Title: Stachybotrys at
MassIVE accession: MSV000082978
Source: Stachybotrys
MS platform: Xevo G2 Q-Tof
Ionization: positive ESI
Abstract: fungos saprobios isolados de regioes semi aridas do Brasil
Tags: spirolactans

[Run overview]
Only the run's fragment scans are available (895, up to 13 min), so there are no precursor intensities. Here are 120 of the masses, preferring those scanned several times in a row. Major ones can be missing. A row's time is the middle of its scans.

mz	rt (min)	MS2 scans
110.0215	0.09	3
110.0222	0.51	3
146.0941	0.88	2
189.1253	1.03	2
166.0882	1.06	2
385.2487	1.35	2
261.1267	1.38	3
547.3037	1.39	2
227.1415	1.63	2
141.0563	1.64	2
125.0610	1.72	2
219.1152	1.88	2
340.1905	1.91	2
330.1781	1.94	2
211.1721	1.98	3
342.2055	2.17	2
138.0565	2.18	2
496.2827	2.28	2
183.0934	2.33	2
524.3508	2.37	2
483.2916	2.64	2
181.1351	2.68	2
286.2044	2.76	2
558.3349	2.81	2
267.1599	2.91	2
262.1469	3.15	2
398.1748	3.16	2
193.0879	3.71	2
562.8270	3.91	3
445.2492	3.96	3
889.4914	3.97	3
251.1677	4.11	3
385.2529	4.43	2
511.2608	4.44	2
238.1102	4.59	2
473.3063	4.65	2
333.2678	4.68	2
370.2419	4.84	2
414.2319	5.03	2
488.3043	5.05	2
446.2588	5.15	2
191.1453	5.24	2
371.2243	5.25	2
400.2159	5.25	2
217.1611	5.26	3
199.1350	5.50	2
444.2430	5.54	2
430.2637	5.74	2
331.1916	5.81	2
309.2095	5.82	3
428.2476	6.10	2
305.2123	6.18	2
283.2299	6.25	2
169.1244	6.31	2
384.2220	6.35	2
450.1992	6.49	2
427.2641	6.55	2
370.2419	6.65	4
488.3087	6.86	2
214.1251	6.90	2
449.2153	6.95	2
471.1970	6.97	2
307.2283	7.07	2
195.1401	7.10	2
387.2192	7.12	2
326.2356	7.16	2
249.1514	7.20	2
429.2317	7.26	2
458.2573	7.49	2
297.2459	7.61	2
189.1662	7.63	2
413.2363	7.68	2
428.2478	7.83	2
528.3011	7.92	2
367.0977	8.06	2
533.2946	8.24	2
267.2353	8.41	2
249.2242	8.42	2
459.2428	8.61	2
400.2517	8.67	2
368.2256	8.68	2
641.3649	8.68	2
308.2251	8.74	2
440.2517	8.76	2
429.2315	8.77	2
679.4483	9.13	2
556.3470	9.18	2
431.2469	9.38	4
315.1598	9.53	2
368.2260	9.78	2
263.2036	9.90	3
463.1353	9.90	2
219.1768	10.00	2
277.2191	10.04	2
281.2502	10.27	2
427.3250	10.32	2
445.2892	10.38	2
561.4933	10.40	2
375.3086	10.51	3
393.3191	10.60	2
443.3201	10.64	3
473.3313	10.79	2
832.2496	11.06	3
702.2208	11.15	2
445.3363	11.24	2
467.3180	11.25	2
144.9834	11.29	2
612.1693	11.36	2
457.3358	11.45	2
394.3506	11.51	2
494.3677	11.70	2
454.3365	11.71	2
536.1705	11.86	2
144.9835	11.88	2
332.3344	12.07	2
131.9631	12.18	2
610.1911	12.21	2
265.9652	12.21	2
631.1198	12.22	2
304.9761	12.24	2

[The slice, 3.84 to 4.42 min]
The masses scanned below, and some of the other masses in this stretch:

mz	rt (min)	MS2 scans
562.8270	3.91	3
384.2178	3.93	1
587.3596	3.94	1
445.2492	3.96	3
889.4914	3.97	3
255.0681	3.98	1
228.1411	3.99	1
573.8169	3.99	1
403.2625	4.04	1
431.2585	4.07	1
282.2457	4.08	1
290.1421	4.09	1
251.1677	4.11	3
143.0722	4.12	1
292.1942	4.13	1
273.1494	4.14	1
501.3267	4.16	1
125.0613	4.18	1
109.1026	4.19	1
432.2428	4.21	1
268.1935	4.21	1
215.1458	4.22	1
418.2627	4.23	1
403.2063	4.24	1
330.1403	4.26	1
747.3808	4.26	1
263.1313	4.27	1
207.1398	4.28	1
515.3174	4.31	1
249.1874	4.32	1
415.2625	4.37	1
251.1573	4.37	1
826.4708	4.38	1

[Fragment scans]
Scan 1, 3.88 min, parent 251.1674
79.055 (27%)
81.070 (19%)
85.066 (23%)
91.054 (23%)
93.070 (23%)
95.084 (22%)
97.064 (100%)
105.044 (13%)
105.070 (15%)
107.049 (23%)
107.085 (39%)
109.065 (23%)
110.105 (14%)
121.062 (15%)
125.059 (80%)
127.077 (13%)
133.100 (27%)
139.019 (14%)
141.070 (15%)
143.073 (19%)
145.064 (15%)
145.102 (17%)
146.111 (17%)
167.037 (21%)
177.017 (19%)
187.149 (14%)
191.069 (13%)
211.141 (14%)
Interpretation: Likely formula C15H22O3 ([M+H]+, ion C15H23O3+). Confidence 0.92.
Peak assignments:
  79.055 C6H7+
  81.070 C6H9+
  91.054 C7H7+
  93.070 C7H9+
  95.084 C7H11+
  97.064 C6H9O+
  105.070 C8H9+
  107.049 C7H7O+
  107.085 C8H11+
  109.065 C7H9O+
  125.059 C7H9O2+
  133.100 C10H13+
  187.149 C14H19+ (CH2O2 + H2O lost)
Structure candidates for C15H22O3 [M+H]+, most likely first:
  6% FS-4, CC1(O)C=CC(C)(C2(C)CC(=O)C=C2CO)CC1
  4% FS-1, CC1=CC(O)C(C)(C2(C)CC(=O)C=C2CO)CC1
  4% isotrichodermol, CC1=CC2OC3C(O)CC(C)(C2(C)CC1)C31CO1
  86% none of these

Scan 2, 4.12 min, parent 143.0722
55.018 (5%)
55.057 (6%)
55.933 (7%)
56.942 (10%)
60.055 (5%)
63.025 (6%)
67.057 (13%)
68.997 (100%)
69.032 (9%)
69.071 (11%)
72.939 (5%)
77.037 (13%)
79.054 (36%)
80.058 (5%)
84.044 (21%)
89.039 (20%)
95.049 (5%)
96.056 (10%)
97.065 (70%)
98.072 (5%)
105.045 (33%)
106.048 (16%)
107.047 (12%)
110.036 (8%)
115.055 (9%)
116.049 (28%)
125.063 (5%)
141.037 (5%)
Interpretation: Tentative composition C7H11O3+. This ion alone may not settle the call. Confidence 0.59.
Peak assignments:
  55.018 C3H3O+ (C4H8O2 lost)
  68.997 C3HO2+ (C4H10O lost)
  69.071 C5H9+ (C2H2O3 lost)
  79.054 C6H7+ (CH2O2 + H2O lost)
  89.039 C7H5+ (3 H2O lost)
  95.049 C6H7O+ (CH4O2 lost)
  97.065 C6H9O+ (CH2O2 lost)

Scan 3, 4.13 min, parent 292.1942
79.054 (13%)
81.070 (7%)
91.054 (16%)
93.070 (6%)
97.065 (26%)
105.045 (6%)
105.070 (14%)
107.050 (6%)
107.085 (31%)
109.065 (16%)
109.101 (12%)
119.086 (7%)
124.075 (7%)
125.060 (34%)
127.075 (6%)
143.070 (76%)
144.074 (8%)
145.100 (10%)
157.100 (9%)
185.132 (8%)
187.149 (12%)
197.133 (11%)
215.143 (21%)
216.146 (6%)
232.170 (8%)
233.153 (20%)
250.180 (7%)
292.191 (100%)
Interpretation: The ion is C17H26NO3+. Confidence 0.99.
Peak assignments:
  79.054 C6H7+
  81.070 C6H9+
  91.054 C7H7+
  93.070 C7H9+
  97.065 C6H9O+
  105.070 C8H9+
  107.050 C7H7O+
  107.085 C8H11+
  109.065 C7H9O+
  109.101 C8H13+
  119.086 C9H11+
  124.075 C7H10NO+
  125.060 C7H9O2+
  127.075 C7H11O2+
  143.070 C7H11O3+
  145.100 C11H13+
  157.100 C12H13+
  185.132 C14H17+
  187.149 C14H19+
  197.133 C15H17+
  215.143 C15H19O+ (C2H7NO2 lost)
  232.170 C15H22NO+ (C2H4O2 lost)
  233.153 C15H21O2+ (C2H5NO lost)
  250.180 C15H24NO2+ (C2H2O lost)
  292.191 C17H26NO3+ precursor

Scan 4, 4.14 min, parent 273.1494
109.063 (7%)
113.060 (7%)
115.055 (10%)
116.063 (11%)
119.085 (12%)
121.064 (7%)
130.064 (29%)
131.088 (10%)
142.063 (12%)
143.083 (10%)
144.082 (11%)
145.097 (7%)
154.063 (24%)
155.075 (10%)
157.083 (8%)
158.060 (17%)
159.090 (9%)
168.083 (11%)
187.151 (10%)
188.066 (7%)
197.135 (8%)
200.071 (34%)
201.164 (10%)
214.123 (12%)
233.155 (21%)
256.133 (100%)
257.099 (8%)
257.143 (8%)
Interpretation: This mass peaks at the same time as that of scan 1, and together they fit one molecule, C15H22O3, as [M+H]+ there and [M+Na]+ here. So this ion is probably C15H22NaO3+.

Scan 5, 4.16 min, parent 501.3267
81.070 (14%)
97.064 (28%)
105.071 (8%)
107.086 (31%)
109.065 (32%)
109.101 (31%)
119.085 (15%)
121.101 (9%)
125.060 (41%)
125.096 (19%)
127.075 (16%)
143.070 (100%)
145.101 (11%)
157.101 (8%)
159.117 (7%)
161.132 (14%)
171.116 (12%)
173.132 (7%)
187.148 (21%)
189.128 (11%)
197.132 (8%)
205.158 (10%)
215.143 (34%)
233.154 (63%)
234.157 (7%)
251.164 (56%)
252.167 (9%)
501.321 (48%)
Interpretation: This mass peaks at the same time as that of scan 1, and together they fit one molecule, C15H22O3, as [M+H]+ there and [2M+H]+ here. That would make the ion C30H45O6+.
Peak assignments:
  81.070 C6H9+
  97.064 C6H9O+
  105.071 C8H9+
  107.086 C8H11+
  109.065 C7H9O+
  109.101 C8H13+
  119.085 C9H11+
  121.101 C9H13+
  125.060 C7H9O2+
  125.096 C8H13O+
  127.075 C7H11O2+
  143.070 C7H11O3+
  145.101 C11H13+
  157.101 C12H13+
  159.117 C12H15+
  161.132 C12H17+
  171.116 C13H15+
  173.132 C13H17+
  187.148 C14H19+
  189.128 C13H17O+
  197.132 C15H17+
  205.158 C14H21O+
  215.143 C15H19O+
  233.154 C15H21O2+
  251.164 C15H23O3+
  501.321 C30H45O6+ precursor

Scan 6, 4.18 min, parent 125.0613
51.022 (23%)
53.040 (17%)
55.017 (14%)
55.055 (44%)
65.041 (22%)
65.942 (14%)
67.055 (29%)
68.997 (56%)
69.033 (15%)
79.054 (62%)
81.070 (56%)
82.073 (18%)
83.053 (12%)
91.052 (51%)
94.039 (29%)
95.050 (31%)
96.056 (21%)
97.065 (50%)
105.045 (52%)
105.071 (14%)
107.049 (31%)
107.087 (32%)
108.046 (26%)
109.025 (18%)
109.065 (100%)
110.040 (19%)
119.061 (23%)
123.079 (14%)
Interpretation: The ion is C7H9O2+.

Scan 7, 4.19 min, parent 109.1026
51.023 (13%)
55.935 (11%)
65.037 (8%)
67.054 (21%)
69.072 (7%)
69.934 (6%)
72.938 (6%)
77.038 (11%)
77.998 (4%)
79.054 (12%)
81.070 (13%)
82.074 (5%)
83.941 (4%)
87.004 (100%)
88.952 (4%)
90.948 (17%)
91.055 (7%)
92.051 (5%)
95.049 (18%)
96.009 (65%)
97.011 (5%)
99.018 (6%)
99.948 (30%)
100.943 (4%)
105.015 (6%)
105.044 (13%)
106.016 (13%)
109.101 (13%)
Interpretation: The ion is C8H13+. Possibly formed in the source. Much of the strong signal is not assigned to this ion.

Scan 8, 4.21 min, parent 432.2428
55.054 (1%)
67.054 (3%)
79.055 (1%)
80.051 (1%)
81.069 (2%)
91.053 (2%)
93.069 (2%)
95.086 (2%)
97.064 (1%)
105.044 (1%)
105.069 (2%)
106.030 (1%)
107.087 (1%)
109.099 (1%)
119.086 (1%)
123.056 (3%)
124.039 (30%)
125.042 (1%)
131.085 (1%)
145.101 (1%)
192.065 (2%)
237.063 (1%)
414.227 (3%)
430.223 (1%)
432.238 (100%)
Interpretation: Tentative composition C24H34NO6+. Confidence 0.51.
Peak assignments:
  67.054 C5H7+
  79.055 C6H7+
  81.069 C6H9+
  91.053 C7H7+
  93.069 C7H9+
  95.086 C7H11+
  105.069 C8H9+
  124.039 C6H6NO2+
  192.065 C10H10NO3+
  414.227 C24H32NO5+ (H2O lost)
  432.238 C24H34NO6+ precursor

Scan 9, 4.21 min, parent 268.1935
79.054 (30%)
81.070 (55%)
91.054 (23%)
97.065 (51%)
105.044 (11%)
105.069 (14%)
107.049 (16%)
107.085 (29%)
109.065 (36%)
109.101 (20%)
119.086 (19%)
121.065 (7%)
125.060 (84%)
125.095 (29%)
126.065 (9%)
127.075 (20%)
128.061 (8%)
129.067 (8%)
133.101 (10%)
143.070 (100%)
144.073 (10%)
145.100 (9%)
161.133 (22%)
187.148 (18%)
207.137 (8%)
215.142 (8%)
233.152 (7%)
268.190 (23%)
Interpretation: Likely formula C15H22O3 ([M+NH4]+, ion C15H26NO3+). Confidence 0.94.
Peak assignments:
  79.054 C6H7+
  81.070 C6H9+
  91.054 C7H7+
  97.065 C6H9O+
  105.069 C8H9+
  107.049 C7H7O+
  107.085 C8H11+
  109.065 C7H9O+
  109.101 C8H13+
  119.086 C9H11+
  121.065 C8H9O+
  125.060 C7H9O2+
  125.095 C8H13O+
  127.075 C7H11O2+
  133.101 C10H13+
  143.070 C7H11O3+
  145.100 C11H13+
  161.133 C12H17+
  187.148 C14H19+
  207.137 C13H19O2+ (C2H7NO lost)
  215.142 C15H19O+ (2 H2O + NH3 lost)
  233.152 C15H21O2+ (H2O + NH3 lost)
  268.190 C15H26NO3+ precursor

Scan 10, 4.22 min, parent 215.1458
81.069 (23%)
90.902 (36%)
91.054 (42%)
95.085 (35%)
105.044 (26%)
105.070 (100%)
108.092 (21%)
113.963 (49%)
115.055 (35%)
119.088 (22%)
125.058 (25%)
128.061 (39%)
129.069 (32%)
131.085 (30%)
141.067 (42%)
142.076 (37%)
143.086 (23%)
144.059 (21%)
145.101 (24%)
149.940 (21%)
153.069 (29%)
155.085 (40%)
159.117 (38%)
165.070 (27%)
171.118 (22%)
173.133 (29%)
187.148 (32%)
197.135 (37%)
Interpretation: Appears at about the same time as scan 9, and the two masses fit one molecule, C15H22O3, as [M+NH4]+ there and [M+H-2H2O]+ here. Without that clue: Neutral losses: CO to 187.148, C2H2O to 173.133. By mass alone: 171.118 C13H15+, 95.085 C7H11+, 81.069 C6H9+. Formula: undetermined. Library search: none.

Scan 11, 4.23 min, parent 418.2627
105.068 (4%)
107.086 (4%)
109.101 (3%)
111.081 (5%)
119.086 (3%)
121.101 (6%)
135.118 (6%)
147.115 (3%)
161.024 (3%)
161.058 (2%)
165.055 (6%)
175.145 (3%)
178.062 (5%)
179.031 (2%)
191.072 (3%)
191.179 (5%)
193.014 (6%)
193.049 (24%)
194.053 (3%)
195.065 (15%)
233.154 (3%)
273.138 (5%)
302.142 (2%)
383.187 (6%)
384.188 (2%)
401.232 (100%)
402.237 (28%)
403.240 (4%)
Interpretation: Tentative composition C24H36NO5+. Confidence 0.87.
Peak assignments:
  111.081 C7H11O+
  121.101 C9H13+
  165.055 C9H9O3+
  191.179 C14H23+
  193.014 C9H5O5+
  193.049 C10H9O4+
  195.065 C10H11O4+
  401.232 C24H33O5+ (NH3 lost)

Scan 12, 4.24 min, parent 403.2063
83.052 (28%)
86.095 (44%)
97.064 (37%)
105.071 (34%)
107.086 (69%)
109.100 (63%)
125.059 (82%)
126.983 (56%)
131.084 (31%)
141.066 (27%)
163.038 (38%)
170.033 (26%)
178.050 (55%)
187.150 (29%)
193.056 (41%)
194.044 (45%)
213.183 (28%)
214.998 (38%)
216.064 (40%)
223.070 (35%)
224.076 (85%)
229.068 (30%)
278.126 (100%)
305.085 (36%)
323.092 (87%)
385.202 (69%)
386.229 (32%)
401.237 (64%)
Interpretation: By mass alone: 107.086 C8H11+, 86.095 C5H12N+. Commonly read as 86.095 (leucine or isoleucine immonium), though other structures fit. Formula: undetermined. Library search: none.

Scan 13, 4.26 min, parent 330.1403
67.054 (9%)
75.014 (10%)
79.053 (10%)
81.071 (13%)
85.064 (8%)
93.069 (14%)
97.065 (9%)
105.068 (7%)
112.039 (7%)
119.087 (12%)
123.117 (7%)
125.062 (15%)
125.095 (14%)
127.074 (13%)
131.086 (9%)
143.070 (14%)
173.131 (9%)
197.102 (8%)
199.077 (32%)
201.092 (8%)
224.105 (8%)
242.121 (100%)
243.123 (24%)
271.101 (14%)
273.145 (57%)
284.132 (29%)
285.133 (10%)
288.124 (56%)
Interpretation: Likely formula C15H23NO5S ([M+H]+, ion C15H24NO5S+). Confidence 0.91.
Peak assignments:
  67.054 C5H7+
  79.053 C6H7+
  81.071 C6H9+
  85.064 C5H9O+
  93.069 C7H9+
  97.065 C6H9O+
  112.039 C5H6NO2+
  123.117 C9H15+
  125.095 C8H13O+
  131.086 C10H11+
  143.070 C7H11O3+
  173.131 C13H17+
  199.077 C10H15O2S+
  201.092 C13H13O2+
  224.105 C15H14NO+
  242.121 C12H20NO2S+ (C3H4O3 lost)
  271.101 C13H19O4S+ (C2H5NO lost)
  284.132 C14H22NO3S+ (CH2O2 lost)
  288.124 C13H22NO4S+ (C2H2O lost)

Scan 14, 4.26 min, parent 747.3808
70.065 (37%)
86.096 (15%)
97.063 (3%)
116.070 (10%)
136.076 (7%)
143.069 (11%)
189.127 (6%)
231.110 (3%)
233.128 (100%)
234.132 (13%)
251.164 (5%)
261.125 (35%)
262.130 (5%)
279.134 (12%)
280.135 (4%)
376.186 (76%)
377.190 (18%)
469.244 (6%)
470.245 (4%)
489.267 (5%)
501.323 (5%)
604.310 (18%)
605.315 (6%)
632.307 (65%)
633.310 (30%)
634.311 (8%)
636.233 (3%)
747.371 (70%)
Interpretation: Likely formula C39H50N6O9 ([M+H]+, ion C39H51N6O9+). Confidence 0.96. Class: Polypeptides.
Peak assignments:
  70.065 C4H8N+
  86.096 C5H12N+
  116.070 C5H10NO2+
  136.076 C8H10NO+
  189.127 C13H17O+
  233.128 C13H17N2O2+
  251.164 C15H23O3+
  261.125 C14H17N2O3+
  376.186 C19H26N3O5+
  470.245 C29H32N3O3+
  604.310 C33H42N5O6+
  632.307 C34H42N5O7+
  747.371 C39H51N6O9+ precursor
Structure candidates for C39H50N6O9 [M+H]+, most likely first:
  16% CC(C)CC(NC(=O)C(Cc1ccccc1)NC(=O)C1CCC(=O)N1)C(=O)N1CCCC1C(=O)NC(Cc1ccc(O)cc1)C(=O)N1CCCC1C(=O)O (in silico)
  84% none of these

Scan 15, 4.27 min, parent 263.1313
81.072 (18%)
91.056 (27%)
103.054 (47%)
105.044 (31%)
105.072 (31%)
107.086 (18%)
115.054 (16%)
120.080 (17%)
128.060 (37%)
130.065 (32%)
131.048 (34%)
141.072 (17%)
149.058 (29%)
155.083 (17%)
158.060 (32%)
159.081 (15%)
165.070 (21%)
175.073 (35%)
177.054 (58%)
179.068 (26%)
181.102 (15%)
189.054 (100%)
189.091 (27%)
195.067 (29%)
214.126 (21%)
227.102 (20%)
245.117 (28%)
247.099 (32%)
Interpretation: Neutral losses: H2O to 245.117, C5H8 to 195.067. Tentative formulas, best first: C15H19O4+ 0.80. If C15H19O4+: fragment formulas: 245.117 C15H17O3+, 189.091 C12H13O2+, 189.054 C11H9O3+, 177.054 C10H9O3+, 165.070 C13H9+, 149.058 C9H9O2+, 131.048 C9H7O+, 115.054 C9H7+, 107.086 C8H11+, 103.054 C8H7+. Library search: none.

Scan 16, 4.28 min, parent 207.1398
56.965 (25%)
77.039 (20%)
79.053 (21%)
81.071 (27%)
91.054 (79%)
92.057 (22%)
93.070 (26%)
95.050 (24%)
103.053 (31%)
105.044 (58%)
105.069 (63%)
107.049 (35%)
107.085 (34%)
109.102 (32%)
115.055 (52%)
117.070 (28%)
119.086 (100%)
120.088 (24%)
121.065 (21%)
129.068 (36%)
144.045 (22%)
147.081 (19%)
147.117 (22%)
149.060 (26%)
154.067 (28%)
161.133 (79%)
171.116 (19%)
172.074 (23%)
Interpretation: The ion is C13H19O2+. Confidence 1.00.
Peak assignments:
  77.039 C6H5+
  79.053 C6H7+
  91.054 C7H7+
  93.070 C7H9+
  95.050 C6H7O+
  103.053 C8H7+
  105.069 C8H9+
  107.049 C7H7O+
  107.085 C8H11+
  117.070 C9H9+ (C4H10O2 lost)
  119.086 C9H11+ (C4H8O2 lost)
  121.065 C8H9O+ (C5H10O lost)
  147.081 C10H11O+ (C3H8O lost)
  147.117 C11H15+ (C2H4O2 lost)
  149.060 C9H9O2+ (C4H10 lost)
  161.133 C12H17+ (CH2O2 lost)
  171.116 C13H15+ (2 H2O lost)

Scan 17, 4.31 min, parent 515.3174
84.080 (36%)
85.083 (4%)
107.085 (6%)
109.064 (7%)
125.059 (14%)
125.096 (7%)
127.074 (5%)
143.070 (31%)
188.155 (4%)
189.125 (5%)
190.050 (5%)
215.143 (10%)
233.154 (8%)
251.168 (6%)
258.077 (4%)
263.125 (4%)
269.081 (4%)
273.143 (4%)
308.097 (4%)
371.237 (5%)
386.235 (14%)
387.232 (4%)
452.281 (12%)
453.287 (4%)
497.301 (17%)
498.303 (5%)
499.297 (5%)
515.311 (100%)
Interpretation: Neutral losses: H2O to 497.301. By mass alone: 107.085 C8H11+, 84.080 C5H10N+. Commonly read as 84.080 (lysine or pipecolate immonium), though other structures fit. Formula: undetermined. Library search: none.

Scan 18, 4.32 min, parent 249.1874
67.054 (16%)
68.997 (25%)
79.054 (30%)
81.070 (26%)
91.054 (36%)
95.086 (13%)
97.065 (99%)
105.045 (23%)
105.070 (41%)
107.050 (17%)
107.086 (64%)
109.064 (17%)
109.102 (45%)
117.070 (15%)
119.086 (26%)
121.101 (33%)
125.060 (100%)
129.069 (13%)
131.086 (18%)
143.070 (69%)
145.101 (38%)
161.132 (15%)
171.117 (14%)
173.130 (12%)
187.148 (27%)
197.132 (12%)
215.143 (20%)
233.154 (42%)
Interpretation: The ion is C16H25O2+. Confidence 1.00.
Peak assignments:
  67.054 C5H7+
  68.997 C3HO2+
  79.054 C6H7+
  81.070 C6H9+
  91.054 C7H7+
  95.086 C7H11+
  97.065 C6H9O+
  105.070 C8H9+
  107.050 C7H7O+
  107.086 C8H11+
  109.064 C7H9O+
  109.102 C8H13+
  117.070 C9H9+
  119.086 C9H11+
  121.101 C9H13+
  125.060 C7H9O2+
  129.069 C10H9+
  131.086 C10H11+
  145.101 C11H13+
  161.132 C12H17+ (C4H8O2 lost)
  171.117 C13H15+
  187.148 C14H19+ (C2H6O2 lost)
  197.132 C15H17+
  215.143 C15H19O+
  233.154 C15H21O2+ (CH4 lost)

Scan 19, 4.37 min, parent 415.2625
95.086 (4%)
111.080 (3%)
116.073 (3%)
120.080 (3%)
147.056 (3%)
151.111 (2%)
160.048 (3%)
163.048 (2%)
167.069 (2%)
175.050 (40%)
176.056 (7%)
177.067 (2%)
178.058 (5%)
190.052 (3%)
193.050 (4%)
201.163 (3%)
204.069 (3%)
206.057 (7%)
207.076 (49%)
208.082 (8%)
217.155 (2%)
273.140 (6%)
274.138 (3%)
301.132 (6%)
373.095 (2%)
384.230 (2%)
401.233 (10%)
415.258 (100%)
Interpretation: By mass alone: 120.080 C8H10N+, 95.086 C7H11+. Formula: undetermined. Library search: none.

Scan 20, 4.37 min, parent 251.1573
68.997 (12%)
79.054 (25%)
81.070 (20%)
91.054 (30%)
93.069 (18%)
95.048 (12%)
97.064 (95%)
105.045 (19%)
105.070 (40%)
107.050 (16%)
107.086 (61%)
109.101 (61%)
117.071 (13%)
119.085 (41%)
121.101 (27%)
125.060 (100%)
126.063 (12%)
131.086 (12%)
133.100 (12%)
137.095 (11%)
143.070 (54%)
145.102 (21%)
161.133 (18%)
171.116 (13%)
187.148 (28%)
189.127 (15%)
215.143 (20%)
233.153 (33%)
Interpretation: By mass alone: 161.133 C12H17+, 145.102 C11H13+, 133.100 C10H13+, 131.086 C10H11+, 121.101 C9H13+, 119.085 C9H11+, 109.101 C8H13+, 107.086 C8H11+, 105.070 C8H9+, 93.069 C7H9+, 91.054 C7H7+, 81.070 C6H9+, 79.054 C6H7+. Commonly read as 91.054 (benzyl or tropylium), though other structures fit. Formula: undetermined. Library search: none.

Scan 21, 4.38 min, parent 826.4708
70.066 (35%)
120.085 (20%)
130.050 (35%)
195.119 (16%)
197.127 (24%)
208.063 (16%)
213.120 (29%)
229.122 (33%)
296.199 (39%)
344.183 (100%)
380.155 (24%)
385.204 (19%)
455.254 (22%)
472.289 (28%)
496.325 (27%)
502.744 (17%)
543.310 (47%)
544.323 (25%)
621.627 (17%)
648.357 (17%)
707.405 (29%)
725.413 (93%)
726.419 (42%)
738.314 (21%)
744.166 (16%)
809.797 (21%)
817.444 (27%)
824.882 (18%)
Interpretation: By mass alone: 130.050 C5H8NO3+, 70.066 C4H8N+. Commonly read as 70.066 (proline immonium), though other structures fit. Formula: undetermined. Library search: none.

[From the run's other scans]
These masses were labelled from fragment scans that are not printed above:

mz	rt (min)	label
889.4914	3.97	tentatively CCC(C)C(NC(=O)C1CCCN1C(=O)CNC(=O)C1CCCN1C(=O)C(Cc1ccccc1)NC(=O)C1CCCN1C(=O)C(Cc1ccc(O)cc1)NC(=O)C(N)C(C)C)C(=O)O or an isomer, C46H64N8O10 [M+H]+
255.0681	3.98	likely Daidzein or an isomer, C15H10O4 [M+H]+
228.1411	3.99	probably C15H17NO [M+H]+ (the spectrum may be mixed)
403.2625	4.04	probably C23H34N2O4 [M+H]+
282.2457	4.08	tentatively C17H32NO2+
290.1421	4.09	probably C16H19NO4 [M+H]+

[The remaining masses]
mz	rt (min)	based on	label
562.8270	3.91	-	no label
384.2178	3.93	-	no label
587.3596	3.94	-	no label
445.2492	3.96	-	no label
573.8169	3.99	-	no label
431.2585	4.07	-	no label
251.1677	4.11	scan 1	probably C15H22O3 [M+H]+
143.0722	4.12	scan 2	tentatively C7H11O3+
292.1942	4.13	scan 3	C17H26NO3+
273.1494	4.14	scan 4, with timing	probably [M+Na]+ of the molecule that gives 251.1677 (C15H22O3)
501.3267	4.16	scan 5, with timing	probably [2M+H]+ of the molecule that gives 251.1677 (C15H22O3)
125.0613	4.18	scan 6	probably C7H9O2+
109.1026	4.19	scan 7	probably C8H13+ (the spectrum may be mixed)
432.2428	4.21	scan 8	tentatively C24H34NO6+
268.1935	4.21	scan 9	probably C15H22O3 [M+NH4]+
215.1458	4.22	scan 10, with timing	probably [M+H-2H2O]+ of the molecule that gives 268.1935 (C15H22O3)
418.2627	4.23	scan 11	tentatively C24H36NO5+
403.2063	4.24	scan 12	no label
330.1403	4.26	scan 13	probably C15H23NO5S [M+H]+
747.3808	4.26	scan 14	probably C39H50N6O9 [M+H]+
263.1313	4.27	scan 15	no label
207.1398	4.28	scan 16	C13H19O2+
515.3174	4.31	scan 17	no label
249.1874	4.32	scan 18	C16H25O2+
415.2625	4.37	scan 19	no label
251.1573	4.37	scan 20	no label
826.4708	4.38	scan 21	no label

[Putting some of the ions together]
- At 4.11 min, 3 masses probably come from one molecule, C15H22O3: 251.1677 [M+H]+, 273.1494 [M+Na]+ and 501.3267 [2M+H]+.
- At 4.21 min, 2 masses probably come from one molecule, C15H22O3: 268.1935 [M+NH4]+ and 215.1458 [M+H-2H2O]+.